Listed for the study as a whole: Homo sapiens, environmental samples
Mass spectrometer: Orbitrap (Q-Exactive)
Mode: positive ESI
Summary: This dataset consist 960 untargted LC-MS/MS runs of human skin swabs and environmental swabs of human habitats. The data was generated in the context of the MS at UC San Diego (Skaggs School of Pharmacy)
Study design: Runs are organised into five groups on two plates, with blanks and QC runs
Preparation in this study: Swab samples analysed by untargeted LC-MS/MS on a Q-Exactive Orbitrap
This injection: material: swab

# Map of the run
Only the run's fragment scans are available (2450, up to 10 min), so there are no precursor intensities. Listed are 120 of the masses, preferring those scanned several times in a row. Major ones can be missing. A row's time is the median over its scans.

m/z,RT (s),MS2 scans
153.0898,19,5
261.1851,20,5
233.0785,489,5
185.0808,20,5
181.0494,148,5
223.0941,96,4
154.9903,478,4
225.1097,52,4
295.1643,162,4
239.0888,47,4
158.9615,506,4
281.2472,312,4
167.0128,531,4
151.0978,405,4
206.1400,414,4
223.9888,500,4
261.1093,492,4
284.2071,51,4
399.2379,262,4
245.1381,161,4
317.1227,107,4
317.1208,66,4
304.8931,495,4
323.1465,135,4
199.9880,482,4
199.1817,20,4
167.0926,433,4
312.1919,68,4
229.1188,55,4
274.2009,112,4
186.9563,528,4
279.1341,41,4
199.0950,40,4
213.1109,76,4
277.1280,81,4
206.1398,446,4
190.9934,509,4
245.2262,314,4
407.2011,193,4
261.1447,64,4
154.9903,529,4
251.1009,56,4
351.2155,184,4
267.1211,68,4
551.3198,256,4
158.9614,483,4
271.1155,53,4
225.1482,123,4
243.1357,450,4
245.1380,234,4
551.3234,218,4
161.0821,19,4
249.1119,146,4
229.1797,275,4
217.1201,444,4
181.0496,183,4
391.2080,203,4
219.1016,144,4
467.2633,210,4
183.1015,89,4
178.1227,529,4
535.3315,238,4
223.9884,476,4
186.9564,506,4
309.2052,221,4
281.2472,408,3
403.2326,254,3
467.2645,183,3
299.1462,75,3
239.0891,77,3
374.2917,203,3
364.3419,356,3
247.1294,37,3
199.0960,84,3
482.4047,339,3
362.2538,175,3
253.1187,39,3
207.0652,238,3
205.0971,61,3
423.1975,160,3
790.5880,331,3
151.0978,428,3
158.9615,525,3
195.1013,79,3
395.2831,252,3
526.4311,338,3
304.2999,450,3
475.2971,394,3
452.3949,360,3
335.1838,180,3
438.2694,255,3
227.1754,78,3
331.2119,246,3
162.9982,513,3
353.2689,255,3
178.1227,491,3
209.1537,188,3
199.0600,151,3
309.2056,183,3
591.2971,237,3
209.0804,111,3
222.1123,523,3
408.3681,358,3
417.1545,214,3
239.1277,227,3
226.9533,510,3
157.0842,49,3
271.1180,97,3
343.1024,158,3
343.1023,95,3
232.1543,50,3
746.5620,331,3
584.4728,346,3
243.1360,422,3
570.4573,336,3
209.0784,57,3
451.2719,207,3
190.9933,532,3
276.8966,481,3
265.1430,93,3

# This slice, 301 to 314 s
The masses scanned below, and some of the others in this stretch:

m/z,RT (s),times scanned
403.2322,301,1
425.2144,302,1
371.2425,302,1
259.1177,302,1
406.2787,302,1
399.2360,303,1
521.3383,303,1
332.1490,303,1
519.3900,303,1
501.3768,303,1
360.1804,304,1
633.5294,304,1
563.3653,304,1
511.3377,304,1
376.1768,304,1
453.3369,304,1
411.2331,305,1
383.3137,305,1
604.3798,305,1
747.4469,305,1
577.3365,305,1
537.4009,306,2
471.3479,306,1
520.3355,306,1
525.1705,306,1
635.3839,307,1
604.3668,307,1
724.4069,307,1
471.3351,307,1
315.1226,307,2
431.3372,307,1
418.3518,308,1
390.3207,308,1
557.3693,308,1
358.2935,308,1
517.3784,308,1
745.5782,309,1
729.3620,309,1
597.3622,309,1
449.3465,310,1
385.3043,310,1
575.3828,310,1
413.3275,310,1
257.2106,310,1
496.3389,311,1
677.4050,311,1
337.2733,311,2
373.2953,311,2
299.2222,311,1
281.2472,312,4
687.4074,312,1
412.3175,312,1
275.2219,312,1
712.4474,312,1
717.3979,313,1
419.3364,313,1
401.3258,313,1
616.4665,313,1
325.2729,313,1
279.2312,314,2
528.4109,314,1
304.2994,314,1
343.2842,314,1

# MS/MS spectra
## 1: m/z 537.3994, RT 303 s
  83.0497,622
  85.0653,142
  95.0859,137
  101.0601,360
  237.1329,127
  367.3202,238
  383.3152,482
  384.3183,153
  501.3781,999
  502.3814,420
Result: C28H57O9+; most likely C28H56O9 as [M+H]+. No structure assigned. (p = 0.99).
Fragment ions: 83.0497 C5H7O+ | 85.0653 C5H9O+ | 95.0859 C7H11+ | 101.0601 C5H9O2+ | 237.1329 C10H21O6+ | 501.3781 C28H53O7+
Possible structures for C28H56O9 [M+H]+ (probability): CCCCCCC(O)CCCCCCCCCCC(=O)OCC(CO)(CO)COCC(CO)(CO)CO (in silico) 8% | CCCCCCCCCCCCCCCCC(O)C(=O)OCC(CO)(CO)COCC(CO)(CO)CO 6% | CC(C)CCCCCCCCCCCCCC(O)C(=O)OCC(CO)(CO)COCC(CO)(CO)CO 4% | other 82%

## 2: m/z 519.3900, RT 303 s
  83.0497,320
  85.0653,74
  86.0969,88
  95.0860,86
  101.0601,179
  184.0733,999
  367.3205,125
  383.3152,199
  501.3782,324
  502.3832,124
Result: Elutes with scan 1, and the two masses fit one molecule, C28H56O9, as [M+H]+ there and [M+H-H2O]+ here. Without that clue: Small ions: 101.0601 C5H9O2+, 95.0860 C7H11+, 86.0969 C5H12N+, 85.0653 C5H9O+, 83.0497 C5H7O+. Formula: undetermined. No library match.

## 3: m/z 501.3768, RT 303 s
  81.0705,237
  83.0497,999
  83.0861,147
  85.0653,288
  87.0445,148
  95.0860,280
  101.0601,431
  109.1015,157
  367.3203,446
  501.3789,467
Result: Formula candidates: C28H53O7+, score 0.88. If right, neutral C28H52O7, [M+H]+. Assuming C28H53O7+: fragments: 367.3203 C23H43O3+, 109.1015 C8H13+, 101.0601 C5H9O2+, 95.0860 C7H11+, 87.0445 C4H7O2+, 85.0653 C5H9O+, 83.0861 C6H11+, 83.0497 C5H7O+, 81.0705 C6H9+. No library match.

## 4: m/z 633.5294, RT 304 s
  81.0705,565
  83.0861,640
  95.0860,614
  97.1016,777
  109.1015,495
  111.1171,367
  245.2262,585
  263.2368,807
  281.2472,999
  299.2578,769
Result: Composition C36H73O8+; not identified further. (p = 0.99). Likely class: Fatty Acyls.
Fragment ions: 81.0705 C6H9+ | 83.0861 C6H11+ | 95.0860 C7H11+ | 97.1016 C7H13+ | 109.1015 C8H13+ | 111.1171 C8H15+ | 245.2262 C18H29+ | 263.2368 C18H31O+ | 281.2472 C18H33O2+ | 299.2578 C18H35O3+

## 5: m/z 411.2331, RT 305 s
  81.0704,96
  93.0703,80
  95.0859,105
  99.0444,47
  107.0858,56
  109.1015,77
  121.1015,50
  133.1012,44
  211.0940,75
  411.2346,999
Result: Small ions: 133.1012 C10H13+, 121.1015 C9H13+, 109.1015 C8H13+, 107.0858 C8H11+, 99.0444 C5H7O2+, 95.0859 C7H11+, 93.0703 C7H9+, 81.0704 C6H9+. Formula candidates: C17H35N2O9+, score 0.36. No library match.

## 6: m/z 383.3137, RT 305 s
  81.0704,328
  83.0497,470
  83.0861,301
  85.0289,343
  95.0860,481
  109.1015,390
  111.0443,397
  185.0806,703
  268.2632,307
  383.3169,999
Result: Small ions: 111.0443 C6H7O2+, 109.1015 C8H13+, 95.0860 C7H11+, 85.0289 C4H5O2+, 83.0861 C6H11+, 83.0497 C5H7O+, 81.0704 C6H9+. Formula: undetermined. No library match.

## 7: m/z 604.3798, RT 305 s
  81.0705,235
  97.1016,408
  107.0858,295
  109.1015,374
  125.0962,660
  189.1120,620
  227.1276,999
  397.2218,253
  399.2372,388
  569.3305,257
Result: Small ions: 109.1015 C8H13+, 107.0858 C8H11+, 97.1016 C7H13+, 81.0705 C6H9+. Formula: undetermined. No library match.

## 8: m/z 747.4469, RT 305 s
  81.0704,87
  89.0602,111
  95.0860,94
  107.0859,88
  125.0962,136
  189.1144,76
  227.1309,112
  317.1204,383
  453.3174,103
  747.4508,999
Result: Small ions: 107.0859 C8H11+, 95.0860 C7H11+, 89.0602 C4H9O2+, 81.0704 C6H9+. Formula: undetermined. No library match.

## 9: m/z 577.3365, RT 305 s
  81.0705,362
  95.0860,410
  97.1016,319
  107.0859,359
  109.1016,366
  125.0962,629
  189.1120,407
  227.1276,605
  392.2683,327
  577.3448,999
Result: Formula candidates: C32H49O9+, score 0.79. Assuming C32H49O9+: assigned ions: 227.1276 C12H19O4+, 189.1120 C9H17O4+, 109.1016 C8H13+, 107.0859 C8H11+, 97.1016 C7H13+, 95.0860 C7H11+, 81.0705 C6H9+. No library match.

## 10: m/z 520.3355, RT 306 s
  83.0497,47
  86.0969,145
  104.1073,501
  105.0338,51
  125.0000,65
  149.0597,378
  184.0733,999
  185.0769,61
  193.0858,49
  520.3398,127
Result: C26H51NO7P+; most likely C26H50NO7P as [M+H]+. No structure assigned. (p = 0.92). Likely class: Glycerophospholipids.
Fragment ions: 83.0497 C5H7O+ | 86.0969 C5H12N+ | 104.1073 C5H14NO+ | 105.0338 C7H5O+ | 125.0000 C2H6O4P+ | 149.0597 C9H9O2+ | 184.0733 C5H15NO4P+ | 193.0858 C11H13O3+ | 520.3398 C26H51NO7P+ precursor

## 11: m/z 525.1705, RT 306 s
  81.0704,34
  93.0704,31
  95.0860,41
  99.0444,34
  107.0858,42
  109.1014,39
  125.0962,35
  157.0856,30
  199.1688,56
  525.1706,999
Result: Small ions: 109.1014 C8H13+, 107.0858 C8H11+, 99.0444 C5H7O2+, 95.0860 C7H11+, 93.0704 C7H9+, 81.0704 C6H9+. Formula candidates: C23H29N2O12+, score 0.36. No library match. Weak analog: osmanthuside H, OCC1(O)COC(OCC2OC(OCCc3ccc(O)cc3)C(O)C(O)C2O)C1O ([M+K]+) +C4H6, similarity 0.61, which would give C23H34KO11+.

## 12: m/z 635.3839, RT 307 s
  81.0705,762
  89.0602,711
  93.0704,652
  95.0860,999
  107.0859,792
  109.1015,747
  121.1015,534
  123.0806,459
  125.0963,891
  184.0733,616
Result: Small ions: 121.1015 C9H13+, 109.1015 C8H13+, 107.0859 C8H11+, 95.0860 C7H11+, 93.0704 C7H9+, 89.0602 C4H9O2+, 81.0705 C6H9+. Formula: undetermined. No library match.

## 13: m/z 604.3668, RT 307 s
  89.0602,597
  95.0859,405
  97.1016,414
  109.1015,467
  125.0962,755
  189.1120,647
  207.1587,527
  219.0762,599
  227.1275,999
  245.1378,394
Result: Best ion formula, uncertain: C30H54NO11+.
Fragment ions: 89.0602 C4H9O2+ | 95.0859 C7H11+ | 97.1016 C7H13+ | 109.1015 C8H13+ | 189.1120 C9H17O4+ | 207.1587 C10H23O4+ | 227.1275 C12H19O4+ | 245.1378 C12H21O5+

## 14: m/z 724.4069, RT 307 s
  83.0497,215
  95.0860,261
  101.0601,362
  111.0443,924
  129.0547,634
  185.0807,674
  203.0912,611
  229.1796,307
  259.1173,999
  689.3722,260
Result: Neutral losses: H2O + NH3 to 689.3722. Small ions: 111.0443 C6H7O2+, 101.0601 C5H9O2+, 95.0860 C7H11+, 83.0497 C5H7O+. Formula candidates: C41H58NO10+, score 0.15. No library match.

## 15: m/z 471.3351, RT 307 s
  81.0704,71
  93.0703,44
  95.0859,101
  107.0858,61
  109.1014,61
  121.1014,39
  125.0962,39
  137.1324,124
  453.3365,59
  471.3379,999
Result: Small ions: 137.1324 C10H17+, 121.1014 C9H13+, 109.1014 C8H13+, 107.0858 C8H11+, 95.0859 C7H11+, 93.0703 C7H9+, 81.0704 C6H9+. Formula: undetermined. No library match.

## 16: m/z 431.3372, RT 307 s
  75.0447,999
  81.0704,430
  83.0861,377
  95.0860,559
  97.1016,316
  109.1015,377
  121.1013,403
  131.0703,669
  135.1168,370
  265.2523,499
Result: Tentatively Diglyceryl monooleate, CCCCCCCCC=CCCCCCCCC(=O)OCC(O)COCC(O)CO or a related isomer (C24H46O6, [M+H]+). (p = 0.51). Likely class: Glycerolipids.
Fragment ions: 75.0447 C3H7O2+ | 81.0704 C6H9+ | 83.0861 C6H11+ | 95.0860 C7H11+ | 97.1016 C7H13+ | 109.1015 C8H13+ | 121.1013 C9H13+ | 131.0703 C6H11O3+ | 135.1168 C10H15+ | 265.2523 C18H33O+
Possible structures for C24H46O6 [M+H]+ (probability): Diglyceryl monooleate, CCCCCCCCC=CCCCCCCCC(=O)OCC(O)COCC(O)CO 22% | CCCCCCCCC=CCCCCCCCC(=O)OC(CO)COCC(O)CO 4% | [2-(2,3-dihydroxypropoxy)-3-hydroxypropyl] octadec-9-enoate, CCCCCCCCC=CCCCCCCCC(=O)OCC(CO)OCC(O)CO 4% | CCCCCCCCC=CCCCCCCCC(=O)OC(O)CCOCCC(O)O 3% | other 67%

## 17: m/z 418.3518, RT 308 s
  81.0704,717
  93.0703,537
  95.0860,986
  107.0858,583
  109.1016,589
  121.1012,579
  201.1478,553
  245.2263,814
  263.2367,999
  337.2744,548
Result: Small ions: 121.1012 C9H13+, 109.1016 C8H13+, 107.0858 C8H11+, 95.0860 C7H11+, 93.0703 C7H9+, 81.0704 C6H9+. Formula candidates: C23H48NO5+, score 0.49. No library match.

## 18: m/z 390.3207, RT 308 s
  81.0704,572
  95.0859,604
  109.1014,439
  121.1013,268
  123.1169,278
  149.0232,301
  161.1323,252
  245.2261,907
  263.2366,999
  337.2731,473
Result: Probably MG 18:1;O, C21H40O5, as [M+NH4]+. (p = 0.77).
Fragment ions: 81.0704 C6H9+ | 95.0859 C7H11+ | 109.1014 C8H13+ | 121.1013 C9H13+ | 123.1169 C9H15+ | 161.1323 C12H17+ | 245.2261 C18H29+ | 263.2366 C18H31O+ | 337.2731 C21H37O3+

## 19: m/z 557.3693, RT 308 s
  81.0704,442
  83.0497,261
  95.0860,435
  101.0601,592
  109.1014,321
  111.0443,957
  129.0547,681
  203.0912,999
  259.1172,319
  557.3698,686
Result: Formula candidates: C30H53O9+, score 0.53; C31H49N4O5+, score 0.12. If right, neutral C30H52O9, [M+H]+. Assuming C30H53O9+: assigned ions: 259.1172 C12H19O6+, 203.0912 C9H15O5+, 129.0547 C6H9O3+, 111.0443 C6H7O2+, 109.1014 C8H13+, 101.0601 C5H9O2+, 95.0860 C7H11+, 83.0497 C5H7O+, 81.0704 C6H9+. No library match.

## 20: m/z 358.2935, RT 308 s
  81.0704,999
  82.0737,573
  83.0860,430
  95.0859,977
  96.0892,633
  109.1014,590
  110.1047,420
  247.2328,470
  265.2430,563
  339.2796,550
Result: Composition C20H40NO4+; not identified further. A better scan would help confirm this.

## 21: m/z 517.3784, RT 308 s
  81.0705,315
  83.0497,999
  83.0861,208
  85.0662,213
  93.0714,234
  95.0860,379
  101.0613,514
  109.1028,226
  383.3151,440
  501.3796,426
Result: Small ions: 95.0860 C7H11+, 83.0861 C6H11+, 83.0497 C5H7O+, 81.0705 C6H9+. Formula: undetermined. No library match.

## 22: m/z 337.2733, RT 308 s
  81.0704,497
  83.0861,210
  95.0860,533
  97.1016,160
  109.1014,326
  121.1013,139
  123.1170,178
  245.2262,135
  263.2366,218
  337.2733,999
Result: Elutes with scan 18, and together they fit one molecule, C21H40O5, as [M+NH4]+ there and [M+H-2H2O]+ here. The ion is then C21H37O3+.
Fragment ions: 81.0704 C6H9+ | 83.0861 C6H11+ | 95.0860 C7H11+ | 97.1016 C7H13+ | 109.1014 C8H13+ | 121.1013 C9H13+ | 123.1170 C9H15+ | 245.2262 C18H29+ | 263.2366 C18H31O+ | 337.2733 C21H37O3+ precursor

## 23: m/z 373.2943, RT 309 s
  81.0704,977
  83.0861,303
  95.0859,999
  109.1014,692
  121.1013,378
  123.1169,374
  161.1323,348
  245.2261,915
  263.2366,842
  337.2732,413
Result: Appears at about the same time as scan 18, and the two masses fit one molecule, C21H40O5, as [M+NH4]+ there and [M+H]+ here. A weak lead: MG 18:1;O, C21H40O5, [M+H]+. (p = 0.67).
Fragment ions: 81.0704 C6H9+ | 83.0861 C6H11+ | 95.0859 C7H11+ | 109.1014 C8H13+ | 121.1013 C9H13+ | 123.1169 C9H15+ | 161.1323 C12H17+ | 245.2261 C18H29+ | 263.2366 C18H31O+ | 337.2732 C21H37O3+

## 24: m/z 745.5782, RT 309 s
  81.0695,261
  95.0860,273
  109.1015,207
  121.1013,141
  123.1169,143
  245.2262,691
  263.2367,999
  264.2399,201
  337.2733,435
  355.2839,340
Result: Appears at about the same time as scan 18, and the two masses fit one molecule, C21H40O5, as [M+NH4]+ there and [2M+H]+ here. Going by this scan only: Small ions: 123.1169 C9H15+, 121.1013 C9H13+, 109.1015 C8H13+, 95.0860 C7H11+, 81.0695 C6H9+. Formula: undetermined. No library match.

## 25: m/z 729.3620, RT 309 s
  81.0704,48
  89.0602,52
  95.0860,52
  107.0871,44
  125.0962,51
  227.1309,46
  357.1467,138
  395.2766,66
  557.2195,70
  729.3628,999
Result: Small ions: 95.0860 C7H11+, 89.0602 C4H9O2+, 81.0704 C6H9+. Formula: undetermined. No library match.

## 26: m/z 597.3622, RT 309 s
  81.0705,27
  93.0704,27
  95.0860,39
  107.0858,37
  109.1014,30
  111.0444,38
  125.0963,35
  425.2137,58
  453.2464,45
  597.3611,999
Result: Best ion formula, uncertain: C32H53O10+. (p = 0.83).
Fragment ions: 81.0705 C6H9+ | 93.0704 C7H9+ | 95.0860 C7H11+ | 107.0858 C8H11+ | 109.1014 C8H13+ | 111.0444 C6H7O2+ | 597.3611 C32H53O10+ precursor
Possible structures for C32H52O10 [M+H]+ (probability): C=CC1(C)C=C2CCC3C(C)(C)C(OC4OC(CO)C(O)C4O)CCC3(C)C2CC1OC1OC(C)C(OC)C(O)C1O 28% | other 72%

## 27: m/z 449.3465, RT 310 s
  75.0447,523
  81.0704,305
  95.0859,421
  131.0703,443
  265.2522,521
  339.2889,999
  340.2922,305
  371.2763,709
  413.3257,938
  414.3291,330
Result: C24H49O7+; most likely C24H48O7 as [M+H]+. No structure assigned. (p = 0.98).
Fragment ions: 75.0447 C3H7O2+ | 81.0704 C6H9+ | 95.0859 C7H11+ | 131.0703 C6H11O3+ | 339.2889 C21H39O3+ | 413.3257 C24H45O5+

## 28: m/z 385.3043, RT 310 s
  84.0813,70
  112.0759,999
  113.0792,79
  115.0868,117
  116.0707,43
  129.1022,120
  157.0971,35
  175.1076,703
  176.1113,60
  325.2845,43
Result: Level 3: related to the [M+H]+ ion of a known compound, CCCCCCCCCCCCCCCC(=O)NCCCC(NC(C)=O)C(=O)O, with -C2H4 (-28.0313 Da). 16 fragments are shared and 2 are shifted. That gives C21H40N2O4 ([M+H]+). The scaffold is a hypothesis.
Fragment ions: 112.0759 C6H10NO+ | 115.0868 C5H11N2O+ | 116.0707 C5H10NO2+ | 129.1022 C6H13N2O+ | 157.0971 C7H13N2O2+ | 175.1076 C7H15N2O3+ | 325.2845 C19H37N2O2+

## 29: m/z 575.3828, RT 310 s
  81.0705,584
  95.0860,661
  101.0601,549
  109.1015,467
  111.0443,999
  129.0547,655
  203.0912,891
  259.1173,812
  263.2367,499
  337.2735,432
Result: Small ions: 111.0443 C6H7O2+, 109.1015 C8H13+, 101.0601 C5H9O2+, 95.0860 C7H11+, 81.0705 C6H9+. Formula: undetermined. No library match.

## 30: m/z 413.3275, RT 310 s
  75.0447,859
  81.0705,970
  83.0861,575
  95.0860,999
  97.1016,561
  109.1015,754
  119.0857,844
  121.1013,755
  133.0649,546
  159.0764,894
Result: Elutes with scan 16, and the two masses fit one molecule, C24H46O6, as [M+H]+ there and [M+H-H2O]+ here. That would make the ion C24H45O5+.
Fragment ions: 75.0447 C3H7O2+ | 81.0705 C6H9+ | 83.0861 C6H11+ | 95.0860 C7H11+ | 97.1016 C7H13+ | 109.1015 C8H13+ | 119.0857 C9H11+ | 121.1013 C9H13+ | 133.0649 C9H9O+

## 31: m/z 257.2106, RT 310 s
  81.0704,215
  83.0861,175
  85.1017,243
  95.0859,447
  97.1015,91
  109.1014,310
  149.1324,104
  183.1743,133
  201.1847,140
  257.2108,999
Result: Composition C15H29O3+; not identified further. (p = 1.00).
Fragment ions: 81.0704 C6H9+ | 83.0861 C6H11+ | 85.1017 C6H13+ | 95.0859 C7H11+ | 97.1015 C7H13+ | 109.1014 C8H13+ | 183.1743 C12H23O+ | 201.1847 C12H25O2+ | 257.2108 C15H29O3+ precursor

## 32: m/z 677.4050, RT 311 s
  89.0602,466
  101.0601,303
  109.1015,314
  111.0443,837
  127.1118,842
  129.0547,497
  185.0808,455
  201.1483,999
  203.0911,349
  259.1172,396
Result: Small ions: 127.1118 C8H15O+, 111.0443 C6H7O2+, 109.1015 C8H13+, 101.0601 C5H9O2+, 89.0602 C4H9O2+. Formula: undetermined. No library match.

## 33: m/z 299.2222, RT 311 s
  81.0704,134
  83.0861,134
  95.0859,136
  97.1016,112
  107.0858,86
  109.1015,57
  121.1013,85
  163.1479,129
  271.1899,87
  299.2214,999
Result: Composition C17H31O4+; not identified further. (p = 0.96).
Fragment ions: 81.0704 C6H9+ | 83.0861 C6H11+ | 95.0859 C7H11+ | 97.1016 C7H13+ | 107.0858 C8H11+ | 109.1015 C8H13+ | 121.1013 C9H13+ | 163.1479 C12H19+ | 271.1899 C15H27O4+ | 299.2214 C17H31O4+ precursor

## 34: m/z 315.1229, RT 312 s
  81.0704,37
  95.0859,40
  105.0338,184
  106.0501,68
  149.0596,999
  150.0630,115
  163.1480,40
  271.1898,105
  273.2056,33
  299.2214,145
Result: [M+H]+ of C18H18O5; probably Diethylene glycol dibenzoate, O=C(OCCOCCOC(=O)c1ccccc1)c1ccccc1 or a near isomer. (p = 0.85).
Fragment ions: 105.0338 C7H5O+ | 149.0596 C9H9O2+
Possible structures for C18H18O5 [M+H]+ (probability): Diethylene glycol dibenzoate, O=C(OCCOCCOC(=O)c1ccccc1)c1ccccc1 40% | other 60%

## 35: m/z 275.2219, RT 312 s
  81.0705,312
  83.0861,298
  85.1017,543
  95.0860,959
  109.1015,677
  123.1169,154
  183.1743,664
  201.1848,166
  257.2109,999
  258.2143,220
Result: Probably MG 12:0, C15H30O4, as [M+H]+. (p = 0.88).
Fragment ions: 81.0705 C6H9+ | 83.0861 C6H11+ | 85.1017 C6H13+ | 95.0860 C7H11+ | 109.1015 C8H13+ | 123.1169 C9H15+ | 183.1743 C12H23O+ | 201.1848 C12H25O2+ | 257.2109 C15H29O3+

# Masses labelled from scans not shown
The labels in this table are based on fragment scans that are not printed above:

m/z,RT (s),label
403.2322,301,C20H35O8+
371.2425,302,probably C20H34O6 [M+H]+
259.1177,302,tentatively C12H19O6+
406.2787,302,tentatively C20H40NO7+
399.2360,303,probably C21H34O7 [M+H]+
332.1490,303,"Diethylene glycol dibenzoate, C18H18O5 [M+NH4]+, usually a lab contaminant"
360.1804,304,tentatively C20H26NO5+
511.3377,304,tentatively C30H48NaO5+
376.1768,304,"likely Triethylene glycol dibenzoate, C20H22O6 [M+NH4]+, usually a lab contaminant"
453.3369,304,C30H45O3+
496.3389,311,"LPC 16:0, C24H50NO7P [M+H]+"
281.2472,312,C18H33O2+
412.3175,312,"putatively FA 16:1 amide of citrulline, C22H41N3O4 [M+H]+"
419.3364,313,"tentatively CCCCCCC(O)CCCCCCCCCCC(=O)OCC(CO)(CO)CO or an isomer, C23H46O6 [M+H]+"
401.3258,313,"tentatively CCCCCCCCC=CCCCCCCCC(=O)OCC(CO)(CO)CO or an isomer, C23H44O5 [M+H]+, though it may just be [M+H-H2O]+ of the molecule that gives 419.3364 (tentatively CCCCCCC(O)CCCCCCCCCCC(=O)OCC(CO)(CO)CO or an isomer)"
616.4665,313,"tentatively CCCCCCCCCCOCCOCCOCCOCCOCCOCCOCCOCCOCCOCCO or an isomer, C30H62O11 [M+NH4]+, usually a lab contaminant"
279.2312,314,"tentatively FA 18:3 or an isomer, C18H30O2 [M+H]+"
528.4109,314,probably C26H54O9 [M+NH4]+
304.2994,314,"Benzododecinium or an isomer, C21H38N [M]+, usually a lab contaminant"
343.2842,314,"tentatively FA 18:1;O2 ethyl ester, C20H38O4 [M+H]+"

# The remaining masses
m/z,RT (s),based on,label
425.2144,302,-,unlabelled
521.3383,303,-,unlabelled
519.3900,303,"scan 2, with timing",probably [M+H-H2O]+ of the molecule that gives 537.4009 (C28H56O9)
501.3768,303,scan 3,unlabelled
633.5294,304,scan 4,C36H73O8+
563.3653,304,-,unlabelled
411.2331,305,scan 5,unlabelled
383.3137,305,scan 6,unlabelled
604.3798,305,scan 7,unlabelled
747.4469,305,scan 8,unlabelled
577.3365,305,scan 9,unlabelled
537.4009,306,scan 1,probably C28H56O9 [M+H]+
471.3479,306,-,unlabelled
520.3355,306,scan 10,probably C26H50NO7P [M+H]+
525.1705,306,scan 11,unlabelled
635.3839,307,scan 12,unlabelled
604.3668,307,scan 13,tentatively C30H54NO11+
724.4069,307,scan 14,unlabelled
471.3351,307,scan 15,unlabelled
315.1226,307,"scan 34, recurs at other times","likely Diethylene glycol dibenzoate or an isomer, C18H18O5 [M+H]+, usually a lab contaminant (perhaps background, or a peak's tail)"
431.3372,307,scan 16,"tentatively Diglyceryl monooleate or an isomer, C24H46O6 [M+H]+"
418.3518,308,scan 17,unlabelled
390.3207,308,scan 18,"likely MG 18:1;O, C21H40O5 [M+NH4]+"
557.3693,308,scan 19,unlabelled
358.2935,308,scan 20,probably C20H40NO4+
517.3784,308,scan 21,unlabelled
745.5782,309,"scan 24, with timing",probably [2M+H]+ of the molecule that gives 390.3207 (likely MG 18:1;O)
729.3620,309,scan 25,unlabelled
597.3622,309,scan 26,tentatively C32H53O10+
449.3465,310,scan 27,probably C24H48O7 [M+H]+
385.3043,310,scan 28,probably C21H40N2O4 [M+H]+
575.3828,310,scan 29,unlabelled
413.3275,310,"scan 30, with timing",probably [M+H-H2O]+ of the molecule that gives 431.3372 (tentatively Diglyceryl monooleate or an isomer)
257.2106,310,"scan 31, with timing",probably [M+H-H2O]+ of the molecule that gives 275.2219 (likely MG 12:0)
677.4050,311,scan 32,unlabelled
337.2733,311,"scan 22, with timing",probably [M+H-2H2O]+ of the molecule that gives 390.3207 (likely MG 18:1;O)
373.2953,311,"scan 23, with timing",probably [M+H]+ of the molecule that gives 390.3207 (likely MG 18:1;O)
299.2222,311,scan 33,C17H31O4+
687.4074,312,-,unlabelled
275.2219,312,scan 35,"likely MG 12:0, C15H30O4 [M+H]+"
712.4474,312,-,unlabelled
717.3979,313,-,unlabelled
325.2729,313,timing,probably [M+H-H2O]+ of the molecule that gives 343.2842 (tentatively FA 18:1;O2 ethyl ester)

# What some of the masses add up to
- At 306 s, 2 masses probably come from one molecule, C28H56O9: 537.4009 [M+H]+ and 519.3900 [M+H-H2O]+.
- At 307 s, 2 masses probably come from one molecule, tentatively Diglyceryl monooleate or an isomer (C24H46O6): 431.3372 [M+H]+ and 413.3275 [M+H-H2O]+.
- At 308 s, 4 masses probably come from one molecule, likely MG 18:1;O (C21H40O5): 390.3207 [M+NH4]+, 373.2953 [M+H]+, 337.2733 [M+H-2H2O]+ and 745.5782 [2M+H]+.
- At 312 s, 2 masses probably come from one molecule, likely MG 12:0 (C15H30O4): 275.2219 [M+H]+ and 257.2106 [M+H-H2O]+.
- At 314 s, 2 masses probably come from one molecule, tentatively FA 18:1;O2 ethyl ester (C20H38O4): 343.2842 [M+H]+ and 325.2729 [M+H-H2O]+.